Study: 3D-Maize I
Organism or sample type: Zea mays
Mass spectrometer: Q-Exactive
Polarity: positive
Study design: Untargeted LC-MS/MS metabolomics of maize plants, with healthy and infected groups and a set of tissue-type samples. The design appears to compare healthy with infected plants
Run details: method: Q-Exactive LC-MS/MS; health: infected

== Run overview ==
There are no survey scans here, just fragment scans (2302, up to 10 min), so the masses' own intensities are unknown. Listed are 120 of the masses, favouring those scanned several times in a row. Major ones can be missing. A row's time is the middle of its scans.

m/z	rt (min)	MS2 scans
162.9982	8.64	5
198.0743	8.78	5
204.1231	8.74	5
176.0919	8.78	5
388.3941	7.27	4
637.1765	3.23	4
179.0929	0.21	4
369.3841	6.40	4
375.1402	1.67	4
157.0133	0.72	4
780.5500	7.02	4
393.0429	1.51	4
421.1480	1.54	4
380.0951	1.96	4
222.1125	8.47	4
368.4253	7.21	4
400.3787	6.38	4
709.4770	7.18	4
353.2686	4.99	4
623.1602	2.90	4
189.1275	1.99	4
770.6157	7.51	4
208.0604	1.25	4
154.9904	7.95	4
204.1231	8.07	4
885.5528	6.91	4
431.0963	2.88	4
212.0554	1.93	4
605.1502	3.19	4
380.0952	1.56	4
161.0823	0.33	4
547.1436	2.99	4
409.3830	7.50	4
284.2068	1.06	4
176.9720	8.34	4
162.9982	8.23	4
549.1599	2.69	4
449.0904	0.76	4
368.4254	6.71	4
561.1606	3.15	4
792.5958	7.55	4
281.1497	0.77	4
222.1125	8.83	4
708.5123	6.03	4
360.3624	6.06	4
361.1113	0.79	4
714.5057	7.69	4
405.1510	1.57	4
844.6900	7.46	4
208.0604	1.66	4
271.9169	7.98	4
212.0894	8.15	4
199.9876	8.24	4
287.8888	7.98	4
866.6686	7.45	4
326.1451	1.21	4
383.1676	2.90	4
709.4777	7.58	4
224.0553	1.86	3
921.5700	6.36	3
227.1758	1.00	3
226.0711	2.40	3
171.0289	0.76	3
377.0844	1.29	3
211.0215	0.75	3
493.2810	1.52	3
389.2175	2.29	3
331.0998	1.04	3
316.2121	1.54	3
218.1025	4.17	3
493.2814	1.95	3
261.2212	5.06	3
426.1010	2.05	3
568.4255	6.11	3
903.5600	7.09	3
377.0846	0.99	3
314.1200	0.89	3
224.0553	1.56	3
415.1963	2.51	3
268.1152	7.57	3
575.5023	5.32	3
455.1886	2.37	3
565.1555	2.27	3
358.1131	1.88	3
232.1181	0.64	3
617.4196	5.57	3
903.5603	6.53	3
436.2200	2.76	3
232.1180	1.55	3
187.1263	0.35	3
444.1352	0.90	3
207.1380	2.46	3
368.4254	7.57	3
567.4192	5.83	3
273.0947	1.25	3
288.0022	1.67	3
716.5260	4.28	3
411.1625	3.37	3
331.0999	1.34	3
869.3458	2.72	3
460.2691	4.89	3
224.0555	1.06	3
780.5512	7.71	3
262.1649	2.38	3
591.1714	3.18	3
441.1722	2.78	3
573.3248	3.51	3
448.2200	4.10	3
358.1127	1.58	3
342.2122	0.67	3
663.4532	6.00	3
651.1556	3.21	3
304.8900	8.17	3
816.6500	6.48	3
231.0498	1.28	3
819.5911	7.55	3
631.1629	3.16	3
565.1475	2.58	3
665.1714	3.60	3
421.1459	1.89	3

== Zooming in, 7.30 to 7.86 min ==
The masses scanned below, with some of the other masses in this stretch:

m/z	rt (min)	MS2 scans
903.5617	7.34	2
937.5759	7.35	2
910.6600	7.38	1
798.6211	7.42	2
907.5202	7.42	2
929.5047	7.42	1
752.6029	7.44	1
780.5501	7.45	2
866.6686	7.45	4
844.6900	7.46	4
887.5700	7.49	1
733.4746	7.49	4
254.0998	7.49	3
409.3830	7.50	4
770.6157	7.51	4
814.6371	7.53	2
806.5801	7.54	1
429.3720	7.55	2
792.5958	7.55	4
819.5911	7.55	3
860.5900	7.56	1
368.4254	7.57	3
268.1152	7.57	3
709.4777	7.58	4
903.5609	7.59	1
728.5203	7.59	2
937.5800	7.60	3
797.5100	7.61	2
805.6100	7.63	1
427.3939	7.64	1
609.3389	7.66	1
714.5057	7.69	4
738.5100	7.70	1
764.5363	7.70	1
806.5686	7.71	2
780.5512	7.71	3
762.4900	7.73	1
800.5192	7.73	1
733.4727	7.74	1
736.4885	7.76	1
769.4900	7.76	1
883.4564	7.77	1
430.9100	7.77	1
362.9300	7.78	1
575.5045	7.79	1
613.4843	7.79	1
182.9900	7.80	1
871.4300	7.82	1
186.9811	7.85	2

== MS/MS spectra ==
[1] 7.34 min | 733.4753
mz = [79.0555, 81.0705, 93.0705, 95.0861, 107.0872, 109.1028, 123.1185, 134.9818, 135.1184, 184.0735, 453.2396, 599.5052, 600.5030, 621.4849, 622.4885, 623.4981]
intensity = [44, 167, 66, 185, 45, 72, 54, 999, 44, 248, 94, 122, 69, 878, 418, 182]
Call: [M+Na]+ of C40H71O8P; a weak lead is CCCCCC=CCC=CCCCCCCCC(=O)OCC(COP(=O)(O)OC)OC(=O)CCCCCCCC=CCC=CCCCCC or something close to it. This scan alone may not settle the call. Estimated probability 0.55.
Peak assignments:
  81.0705 = C6H9+
  93.0705 = C7H9+
  95.0861 = C7H11+
  134.9818 = CH5NaO4P+
  599.5052 = C39H67O4+

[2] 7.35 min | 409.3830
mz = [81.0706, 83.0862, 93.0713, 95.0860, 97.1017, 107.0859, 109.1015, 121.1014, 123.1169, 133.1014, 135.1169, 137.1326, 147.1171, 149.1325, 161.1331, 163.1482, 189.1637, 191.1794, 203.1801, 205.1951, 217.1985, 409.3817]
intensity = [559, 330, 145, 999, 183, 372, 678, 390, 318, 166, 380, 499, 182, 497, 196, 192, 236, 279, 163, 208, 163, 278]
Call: Ion formula C30H49+; adduct and structure open. Estimated probability 1.00.
Peak assignments:
  81.0706 = C6H9+
  83.0862 = C6H11+
  95.0860 = C7H11+
  97.1017 = C7H13+
  107.0859 = C8H11+
  109.1015 = C8H13+
  121.1014 = C9H13+
  123.1169 = C9H15+
  133.1014 = C10H13+
  135.1169 = C10H15+
  137.1326 = C10H17+
  147.1171 = C11H15+
  149.1325 = C11H17+
  161.1331 = C12H17+
  163.1482 = C12H19+
  189.1637 = C14H21+
  191.1794 = C14H23+
  203.1801 = C15H23+
  205.1951 = C15H25+
  409.3817 = precursor

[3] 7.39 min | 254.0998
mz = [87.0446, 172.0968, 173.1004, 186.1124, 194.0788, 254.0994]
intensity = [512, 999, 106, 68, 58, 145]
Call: [M+Na]+ of C10H17NO5; best candidate, uncertain: 2-[acetyl(2-acetyloxyethyl)amino]ethyl acetate, CC(=O)OCCN(CCOC(C)=O)C(C)=O. Estimated probability 0.65. Class: Carboxylic acids and derivatives.
Peak assignments:
  87.0446 = C4H7O2+
  172.0968 = C8H14NO3+ (C2H3NaO2 lost)
  186.1124 = C9H16NO3+ (CHNaO2 lost)
  194.0788 = C8H13NNaO3+ (C2H4O2 lost)
  254.0994 = precursor
Chance of each structure for C10H17NO5 [M+Na]+:
  2-[acetyl(2-acetyloxyethyl)amino]ethyl acetate, CC(=O)OCCN(CCOC(C)=O)C(C)=O (0.65)
  other (0.35)

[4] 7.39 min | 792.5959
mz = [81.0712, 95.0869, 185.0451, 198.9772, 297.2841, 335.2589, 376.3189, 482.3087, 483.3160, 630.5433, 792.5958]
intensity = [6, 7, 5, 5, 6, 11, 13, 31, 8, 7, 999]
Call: Ion C44H83NNaO9+, likely [M+Na]+ of C44H83NO9; structure open. Estimated probability 0.87.
Peak assignments:
  185.0451 = C8H9O5+
  335.2589 = C21H35O3+
  376.3189 = C22H43NNaO2+
  482.3087 = C24H45NNaO7+
  630.5433 = C38H73NNaO4+
  792.5958 = precursor

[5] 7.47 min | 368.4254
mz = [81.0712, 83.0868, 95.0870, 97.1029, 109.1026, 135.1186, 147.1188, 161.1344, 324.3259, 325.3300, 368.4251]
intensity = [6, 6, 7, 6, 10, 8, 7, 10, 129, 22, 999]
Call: Best ion formula, uncertain: C25H54N+. This scan alone may not settle the call.

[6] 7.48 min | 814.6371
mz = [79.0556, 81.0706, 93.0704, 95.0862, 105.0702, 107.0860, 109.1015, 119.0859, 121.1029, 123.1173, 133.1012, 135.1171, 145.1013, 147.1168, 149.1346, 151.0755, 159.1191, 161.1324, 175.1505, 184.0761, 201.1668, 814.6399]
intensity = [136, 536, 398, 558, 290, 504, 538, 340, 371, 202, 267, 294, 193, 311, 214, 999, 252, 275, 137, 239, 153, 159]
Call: By mass alone: 161.1324 C12H17+, 147.1168 C11H15+, 145.1013 C11H13+, 135.1171 C10H15+, 133.1012 C10H13+, 123.1173 C9H15+, 119.0859 C9H11+, 109.1015 C8H13+, 107.0860 C8H11+, 105.0702 C8H9+, 95.0862 C7H11+, 93.0704 C7H9+, 81.0706 C6H9+.

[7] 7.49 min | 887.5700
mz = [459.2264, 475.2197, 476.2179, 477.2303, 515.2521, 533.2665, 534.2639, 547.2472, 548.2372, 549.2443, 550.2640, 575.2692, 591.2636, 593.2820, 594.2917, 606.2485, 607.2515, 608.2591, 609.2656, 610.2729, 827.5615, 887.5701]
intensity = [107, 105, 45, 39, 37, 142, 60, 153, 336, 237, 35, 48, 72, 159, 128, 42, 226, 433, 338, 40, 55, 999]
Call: Ion C55H75N4O6+, likely [M+H]+ of C55H74N4O6; structure open.

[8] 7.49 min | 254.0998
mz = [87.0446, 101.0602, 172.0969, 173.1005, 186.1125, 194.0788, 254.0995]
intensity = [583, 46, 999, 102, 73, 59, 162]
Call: [M+Na]+ of C10H17NO5; best candidate, uncertain: 2-[acetyl(2-acetyloxyethyl)amino]ethyl acetate, CC(=O)OCCN(CCOC(C)=O)C(C)=O. Estimated probability 0.65. Class: Carboxylic acids and derivatives.
Peak assignments:
  87.0446 = C4H7O2+
  101.0602 = C5H9O2+
  172.0969 = C8H14NO3+ (C2H3NaO2 lost)
  186.1125 = C9H16NO3+ (CHNaO2 lost)
  194.0788 = C8H13NNaO3+ (C2H4O2 lost)
  254.0995 = precursor
Chance of each structure for C10H17NO5 [M+Na]+:
  2-[acetyl(2-acetyloxyethyl)amino]ethyl acetate, CC(=O)OCCN(CCOC(C)=O)C(C)=O (0.65)
  other (0.35)

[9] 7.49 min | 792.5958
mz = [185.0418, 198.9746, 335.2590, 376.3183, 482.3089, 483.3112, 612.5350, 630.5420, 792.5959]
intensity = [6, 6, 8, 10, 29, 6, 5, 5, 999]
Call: Ion C44H83NNaO9+, likely [M+Na]+ of C44H83NO9; structure open. Estimated probability 0.88. Class: Sphingolipids.
Peak assignments:
  185.0418 = C6H10NaO5+
  335.2590 = C21H35O3+
  376.3183 = C22H43NNaO2+
  482.3089 = C24H45NNaO7+
  612.5350 = C38H71NNaO3+
  630.5420 = C38H73NNaO4+
  792.5959 = precursor

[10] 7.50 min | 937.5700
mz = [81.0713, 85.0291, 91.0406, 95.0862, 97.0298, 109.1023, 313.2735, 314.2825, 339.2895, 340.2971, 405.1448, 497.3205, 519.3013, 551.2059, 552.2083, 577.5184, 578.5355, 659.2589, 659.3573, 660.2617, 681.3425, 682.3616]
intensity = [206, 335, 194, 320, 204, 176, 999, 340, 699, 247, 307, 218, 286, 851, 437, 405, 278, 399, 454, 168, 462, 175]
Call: By mass alone: 95.0862 C7H11+, 85.0291 C4H5O2+.

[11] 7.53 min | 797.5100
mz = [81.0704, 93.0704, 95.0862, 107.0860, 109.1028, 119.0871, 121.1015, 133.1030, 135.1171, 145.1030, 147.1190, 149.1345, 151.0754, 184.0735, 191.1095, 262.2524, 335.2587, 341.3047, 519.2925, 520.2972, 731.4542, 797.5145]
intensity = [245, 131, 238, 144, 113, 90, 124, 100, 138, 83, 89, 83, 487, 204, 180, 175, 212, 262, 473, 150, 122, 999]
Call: By mass alone: 135.1171 C10H15+, 121.1015 C9H13+, 107.0860 C8H11+, 95.0862 C7H11+, 93.0704 C7H9+, 81.0704 C6H9+.

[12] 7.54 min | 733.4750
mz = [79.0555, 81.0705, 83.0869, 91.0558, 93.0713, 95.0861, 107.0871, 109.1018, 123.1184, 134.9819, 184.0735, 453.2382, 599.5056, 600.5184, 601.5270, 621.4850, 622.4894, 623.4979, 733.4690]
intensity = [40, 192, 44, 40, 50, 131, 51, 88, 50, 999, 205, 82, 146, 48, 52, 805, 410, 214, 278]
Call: [M+Na]+ of C40H71O8P; a weak lead is CCCCCC=CCC=CCCCCCCCC(=O)OCC(COP(=O)(O)OC)OC(=O)CCCCCCCC=CCC=CCCCCC or something close to it. This scan alone may not settle the call. Estimated probability 0.57.
Peak assignments:
  81.0705 = C6H9+
  95.0861 = C7H11+
  109.1018 = C8H13+
  134.9819 = CH5NaO4P+
  453.2382 = C22H39NaO6P+
  599.5056 = C39H67O4+

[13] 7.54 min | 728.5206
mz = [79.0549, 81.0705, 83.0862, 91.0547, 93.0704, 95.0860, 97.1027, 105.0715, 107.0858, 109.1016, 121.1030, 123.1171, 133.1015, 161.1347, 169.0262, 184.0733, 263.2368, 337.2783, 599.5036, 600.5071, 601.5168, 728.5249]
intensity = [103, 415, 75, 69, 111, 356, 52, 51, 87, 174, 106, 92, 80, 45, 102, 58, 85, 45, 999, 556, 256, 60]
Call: [M+NH4]+ of C40H71O8P; probably CCCCCC=CCC=CCCCCCCCC(=O)OCC(COP(=O)(O)OC)OC(=O)CCCCCCCC=CCC=CCCCCC or a near isomer. Estimated probability 0.72.
Peak assignments:
  79.0549 = C6H7+
  81.0705 = C6H9+
  83.0862 = C6H11+
  91.0547 = C7H7+
  93.0704 = C7H9+
  95.0860 = C7H11+
  107.0858 = C8H11+
  109.1016 = C8H13+
  123.1171 = C9H15+
  133.1015 = C10H13+
  169.0262 = C4H10O5P+
  184.0733 = C5H15NO4P+
  263.2368 = C18H31O+
  599.5036 = C39H67O4+
  728.5249 = precursor

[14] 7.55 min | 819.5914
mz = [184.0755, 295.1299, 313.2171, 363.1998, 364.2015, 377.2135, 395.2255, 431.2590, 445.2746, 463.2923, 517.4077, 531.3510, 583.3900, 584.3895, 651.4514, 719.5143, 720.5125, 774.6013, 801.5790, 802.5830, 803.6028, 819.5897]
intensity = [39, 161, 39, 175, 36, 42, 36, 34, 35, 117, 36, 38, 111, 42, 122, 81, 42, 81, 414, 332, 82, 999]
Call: Best ion formula, uncertain: C53H80NaO5+.

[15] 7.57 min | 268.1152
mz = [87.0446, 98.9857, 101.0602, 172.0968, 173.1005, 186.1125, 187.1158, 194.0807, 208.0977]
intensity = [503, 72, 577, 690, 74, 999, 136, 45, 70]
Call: Ion C11H19NNaO5+, likely [M+Na]+ of C11H19NO5; structure open. Estimated probability 0.79. Class: Carboxylic acids and derivatives. This ion alone may not settle the call.
Peak assignments:
  87.0446 = C4H7O2+
  101.0602 = C5H9O2+
  172.0968 = C8H14NO3+ (C3H5NaO2 lost)
  186.1125 = C9H16NO3+ (C2H3NaO2 lost)
  194.0807 = C10H12NO3+
  208.0977 = C11H14NO3+

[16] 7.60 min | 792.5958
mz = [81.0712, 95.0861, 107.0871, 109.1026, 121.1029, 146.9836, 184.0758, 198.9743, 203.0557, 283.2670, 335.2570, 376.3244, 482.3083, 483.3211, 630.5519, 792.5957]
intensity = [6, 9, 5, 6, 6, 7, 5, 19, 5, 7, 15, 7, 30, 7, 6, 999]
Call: Probably HexCer 38:2;O3, C44H83NO9, as [M+Na]+. Estimated probability 0.73.
Peak assignments:
  95.0861 = C7H11+
  184.0758 = C12H10NO+
  203.0557 = C8H11O6+
  335.2570 = C19H36NaO3+
  482.3083 = C24H45NNaO7+
  483.3211 = C26H45NO7+•
  792.5957 = precursor

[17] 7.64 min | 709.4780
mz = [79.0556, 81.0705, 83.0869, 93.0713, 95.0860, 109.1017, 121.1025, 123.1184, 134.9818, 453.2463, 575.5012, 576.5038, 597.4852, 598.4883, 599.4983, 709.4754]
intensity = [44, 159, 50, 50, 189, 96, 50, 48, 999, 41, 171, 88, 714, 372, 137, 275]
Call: Ion C38H71NaO8P+, likely [M+Na]+ of C38H71O8P; structure open. Estimated probability 0.93. Class: Glycerophospholipids.
Peak assignments:
  81.0705 = C6H9+
  95.0860 = C7H11+
  109.1017 = C8H13+
  134.9818 = CH5NaO4P+
  575.5012 = C35H68NaO4+
  709.4754 = precursor

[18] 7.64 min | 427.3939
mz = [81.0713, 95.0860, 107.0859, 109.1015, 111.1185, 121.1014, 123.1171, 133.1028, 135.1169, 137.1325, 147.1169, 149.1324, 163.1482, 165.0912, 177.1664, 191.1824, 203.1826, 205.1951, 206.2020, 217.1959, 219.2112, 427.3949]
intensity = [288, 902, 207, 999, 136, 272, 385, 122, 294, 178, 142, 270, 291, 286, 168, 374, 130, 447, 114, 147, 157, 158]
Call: Ion C30H51O+, likely [M+H]+ of C30H50O; structure open. Estimated probability 0.94. Class: Prenol lipids.
Peak assignments:
  95.0860 = C7H11+
  107.0859 = C8H11+
  109.1015 = C8H13+
  121.1014 = C9H13+
  123.1171 = C9H15+
  135.1169 = C10H15+
  137.1325 = C10H17+
  147.1169 = C11H15+
  149.1324 = C11H17+
  163.1482 = C12H19+
  205.1951 = C15H25+
  217.1959 = C16H25+
  219.2112 = C16H27+
  427.3949 = precursor
Chance of each structure for C30H50O [M+H]+:
  Friedelin, CC1C(=O)CCC2C1(C)CCC1C2(C)CCC2(C)C3CC(C)(C)CCC3(C)CCC12C (0.48)
  Germanicol, CC1(C)C=C2C3CCC4C5(C)CCC(O)C(C)(C)C5CCC4(C)C3(C)CCC2(C)CC1 (0.08)
  CC1C(=O)CCC2C1(C)CCC1(C)C3(C)CCC4(C)CCC(C)(C)CC4C3CCC21C (0.05)
  CC1CC(C)(C)CC2C1CCC1(C)C3CCC4(C)C(C)C(=O)CCC4C3(C)CCC21C (0.03)
  other (0.36)

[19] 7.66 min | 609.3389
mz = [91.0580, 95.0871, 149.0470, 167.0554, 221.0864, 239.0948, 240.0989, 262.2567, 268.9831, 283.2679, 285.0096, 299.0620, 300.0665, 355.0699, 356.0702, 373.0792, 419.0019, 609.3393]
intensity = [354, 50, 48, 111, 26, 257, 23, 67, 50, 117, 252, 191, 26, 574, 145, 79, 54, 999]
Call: Reads as siloxane background ion. Estimated probability 0.95.

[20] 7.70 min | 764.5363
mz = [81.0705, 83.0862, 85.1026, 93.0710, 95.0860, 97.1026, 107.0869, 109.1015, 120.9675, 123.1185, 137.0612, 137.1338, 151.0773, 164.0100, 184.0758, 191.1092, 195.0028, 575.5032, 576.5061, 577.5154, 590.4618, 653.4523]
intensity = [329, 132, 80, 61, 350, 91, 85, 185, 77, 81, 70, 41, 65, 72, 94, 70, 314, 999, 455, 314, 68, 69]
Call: By mass alone: 109.1015 C8H13+, 95.0860 C7H11+, 83.0862 C6H11+, 81.0705 C6H9+.

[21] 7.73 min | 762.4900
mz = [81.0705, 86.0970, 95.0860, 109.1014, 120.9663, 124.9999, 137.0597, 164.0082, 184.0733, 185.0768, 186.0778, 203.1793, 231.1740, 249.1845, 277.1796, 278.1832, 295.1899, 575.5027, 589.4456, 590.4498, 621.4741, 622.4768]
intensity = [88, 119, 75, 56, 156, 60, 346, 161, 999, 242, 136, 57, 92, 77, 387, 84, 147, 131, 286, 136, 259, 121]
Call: Neutral losses: C2H8NO4P to 621.4741. By mass alone: 109.1014 C8H13+, 95.0860 C7H11+, 86.0970 C5H12N+, 81.0705 C6H9+.

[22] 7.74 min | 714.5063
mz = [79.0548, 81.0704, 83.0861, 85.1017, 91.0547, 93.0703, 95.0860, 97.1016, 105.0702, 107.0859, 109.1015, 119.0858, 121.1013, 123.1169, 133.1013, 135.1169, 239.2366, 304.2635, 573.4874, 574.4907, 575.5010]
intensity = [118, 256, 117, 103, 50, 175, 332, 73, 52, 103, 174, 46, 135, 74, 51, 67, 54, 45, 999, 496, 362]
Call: phosphatidylethanolamine; PE 34:3; C39H72NO8P; [M+H]+. Sum composition; the individual chains are not resolved.
Peak assignments:
  79.0548 = C6H7+
  81.0704 = C6H9+
  83.0861 = C6H11+
  85.1017 = C6H13+
  91.0547 = C7H7+
  93.0703 = C7H9+
  95.0860 = C7H11+
  97.1016 = C7H13+
  105.0702 = C8H9+
  107.0859 = C8H11+
  109.1015 = C8H13+
  119.0858 = C9H11+
  121.1013 = C9H13+
  123.1169 = C9H15+
  133.1013 = C10H13+
  135.1169 = C10H15+
  239.2366 = C16H31O+
  304.2635 = C20H34NO+
  573.4874 = C37H65O4+

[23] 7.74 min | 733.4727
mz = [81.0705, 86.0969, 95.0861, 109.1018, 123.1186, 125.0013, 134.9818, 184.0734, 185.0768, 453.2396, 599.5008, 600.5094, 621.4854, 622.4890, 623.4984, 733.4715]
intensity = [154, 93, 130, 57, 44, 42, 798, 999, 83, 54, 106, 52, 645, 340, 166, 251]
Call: By mass alone: 109.1018 C8H13+, 95.0861 C7H11+, 86.0969 C5H12N+, 81.0705 C6H9+.

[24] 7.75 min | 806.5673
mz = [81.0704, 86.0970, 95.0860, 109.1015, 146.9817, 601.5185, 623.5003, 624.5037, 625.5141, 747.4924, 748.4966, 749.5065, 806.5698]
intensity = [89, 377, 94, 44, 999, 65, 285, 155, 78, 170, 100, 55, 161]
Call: Ion C44H82NNaO8P+, likely [M+Na]+ of C44H82NO8P; structure open. Estimated probability 0.82. Class: Glycerophospholipids.
Peak assignments:
  81.0704 = C6H9+
  86.0970 = C5H12N+
  95.0860 = C7H11+
  109.1015 = C8H13+
  146.9817 = C2H5NaO4P+
  747.4924 = C41H73NaO8P+ (C3H9N lost)
  806.5698 = precursor

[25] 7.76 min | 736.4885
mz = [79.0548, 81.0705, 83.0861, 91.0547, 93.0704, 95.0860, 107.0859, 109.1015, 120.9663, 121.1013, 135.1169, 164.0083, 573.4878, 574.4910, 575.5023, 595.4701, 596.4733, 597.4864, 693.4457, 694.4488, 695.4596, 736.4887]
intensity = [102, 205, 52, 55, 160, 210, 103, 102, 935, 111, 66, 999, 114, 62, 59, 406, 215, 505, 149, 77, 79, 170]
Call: Elutes with scan 22, and together they fit one molecule, C39H72NO8P, as [M+H]+ there and [M+Na]+ here. Lipid PE 34:3 (C39H72NO8P, [M+Na]+); chains and positions are not fixed. This ion alone may not settle the call. Estimated probability 0.90.
Peak assignments:
  79.0548 = C6H7+
  81.0705 = C6H9+
  83.0861 = C6H11+
  91.0547 = C7H7+
  93.0704 = C7H9+
  95.0860 = C7H11+
  107.0859 = C8H11+
  109.1015 = C8H13+
  121.1013 = C9H13+
  135.1169 = C10H15+
  164.0083 = C2H8NNaO4P+
  595.4701 = C37H64NaO4+
  693.4457 = C37H67NaO8P+ (C2H5N lost)
  736.4887 = precursor

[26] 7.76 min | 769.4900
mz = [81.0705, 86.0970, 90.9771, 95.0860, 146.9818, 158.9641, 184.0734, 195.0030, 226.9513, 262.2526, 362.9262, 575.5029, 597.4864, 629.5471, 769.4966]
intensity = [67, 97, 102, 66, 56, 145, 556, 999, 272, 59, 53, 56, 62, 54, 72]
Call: By mass alone: 95.0860 C7H11+, 86.0970 C5H12N+, 81.0705 C6H9+.

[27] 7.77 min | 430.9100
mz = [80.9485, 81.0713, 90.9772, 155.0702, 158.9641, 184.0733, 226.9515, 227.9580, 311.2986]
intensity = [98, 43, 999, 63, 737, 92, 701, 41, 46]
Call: Reads as salt cluster ion. Estimated probability 0.80.

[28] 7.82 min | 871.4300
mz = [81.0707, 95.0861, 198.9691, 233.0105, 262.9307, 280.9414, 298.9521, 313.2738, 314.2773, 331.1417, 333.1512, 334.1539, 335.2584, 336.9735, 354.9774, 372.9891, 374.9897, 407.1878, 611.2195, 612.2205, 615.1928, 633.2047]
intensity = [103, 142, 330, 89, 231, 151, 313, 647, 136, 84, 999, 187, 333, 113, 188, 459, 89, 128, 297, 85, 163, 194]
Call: By mass alone: 95.0861 C7H11+, 81.0707 C6H9+.

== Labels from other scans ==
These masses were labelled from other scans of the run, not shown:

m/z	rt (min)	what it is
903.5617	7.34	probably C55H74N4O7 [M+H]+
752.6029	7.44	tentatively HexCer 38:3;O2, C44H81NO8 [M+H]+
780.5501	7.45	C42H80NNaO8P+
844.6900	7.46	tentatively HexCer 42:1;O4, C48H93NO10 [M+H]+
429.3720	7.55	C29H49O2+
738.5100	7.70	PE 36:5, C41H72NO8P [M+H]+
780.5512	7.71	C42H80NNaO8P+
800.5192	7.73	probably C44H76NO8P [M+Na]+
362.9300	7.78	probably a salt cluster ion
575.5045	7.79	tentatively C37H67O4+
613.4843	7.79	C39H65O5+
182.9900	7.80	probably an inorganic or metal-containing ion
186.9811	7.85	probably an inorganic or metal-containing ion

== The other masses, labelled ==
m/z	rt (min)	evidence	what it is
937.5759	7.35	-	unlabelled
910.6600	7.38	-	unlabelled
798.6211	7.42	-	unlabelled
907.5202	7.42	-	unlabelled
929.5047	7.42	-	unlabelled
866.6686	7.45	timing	probably [M+Na]+ of the molecule that gives 844.6900 (tentatively HexCer 42:1;O4)
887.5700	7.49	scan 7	probably C55H74N4O6 [M+H]+
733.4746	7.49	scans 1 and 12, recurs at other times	tentatively CCCCCC=CCC=CCCCCCCCC(=O)OCC(COP(=O)(O)OC)OC(=O)CCCCCCCC=CCC=CCCCCC or an isomer, C40H71O8P [M+Na]+ (perhaps background, or a peak's tail)
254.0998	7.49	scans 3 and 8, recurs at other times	tentatively 2-[acetyl(2-acetyloxyethyl)amino]ethyl acetate, C10H17NO5 [M+Na]+, usually a lab contaminant (perhaps background, or a peak's tail)
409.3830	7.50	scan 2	C30H49+
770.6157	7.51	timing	probably [M+H]+ of the molecule that gives 792.5958 (likely HexCer 38:2;O3)
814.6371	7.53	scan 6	unlabelled
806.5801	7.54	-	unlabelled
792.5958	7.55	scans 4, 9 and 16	likely HexCer 38:2;O3, C44H83NO9 [M+Na]+
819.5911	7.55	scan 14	tentatively C53H80NaO5+
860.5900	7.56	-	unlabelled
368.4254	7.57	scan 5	tentatively C25H54N+
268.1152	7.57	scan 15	probably C11H19NO5 [M+Na]+
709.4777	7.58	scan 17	probably C38H71O8P [M+Na]+
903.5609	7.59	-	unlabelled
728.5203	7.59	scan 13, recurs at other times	likely CCCCCC=CCC=CCCCCCCCC(=O)OCC(COP(=O)(O)OC)OC(=O)CCCCCCCC=CCC=CCCCCC or an isomer, C40H71O8P [M+NH4]+ (perhaps background, or a peak's tail)
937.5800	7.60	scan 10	unlabelled
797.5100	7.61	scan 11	unlabelled
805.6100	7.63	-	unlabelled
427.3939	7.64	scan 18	probably C30H50O [M+H]+
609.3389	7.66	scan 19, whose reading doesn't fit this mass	unlabelled
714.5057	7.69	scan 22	PE 34:3, C39H72NO8P [M+H]+
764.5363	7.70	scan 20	unlabelled
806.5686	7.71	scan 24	probably C44H82NO8P [M+Na]+
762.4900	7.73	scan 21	unlabelled
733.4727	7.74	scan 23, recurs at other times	unlabelled (perhaps background, or a peak's tail)
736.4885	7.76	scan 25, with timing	probably [M+Na]+ of the molecule that gives 714.5057 (PE 34:3)
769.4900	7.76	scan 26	unlabelled
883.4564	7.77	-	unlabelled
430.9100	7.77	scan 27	probably a salt cluster ion
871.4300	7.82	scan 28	unlabelled

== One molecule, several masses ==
- At 7.46 min, 2 masses probably come from one molecule, tentatively HexCer 42:1;O4 (C48H93NO10): 844.6900 [M+H]+ and 866.6686 [M+Na]+.
- At 7.55 min, 2 masses probably come from one molecule, likely HexCer 38:2;O3 (C44H83NO9): 792.5958 [M+Na]+ and 770.6157 [M+H]+.
- At 7.69 min, 2 masses probably come from one molecule, PE 34:3 (C39H72NO8P): 714.5057 [M+H]+ and 736.4885 [M+Na]+.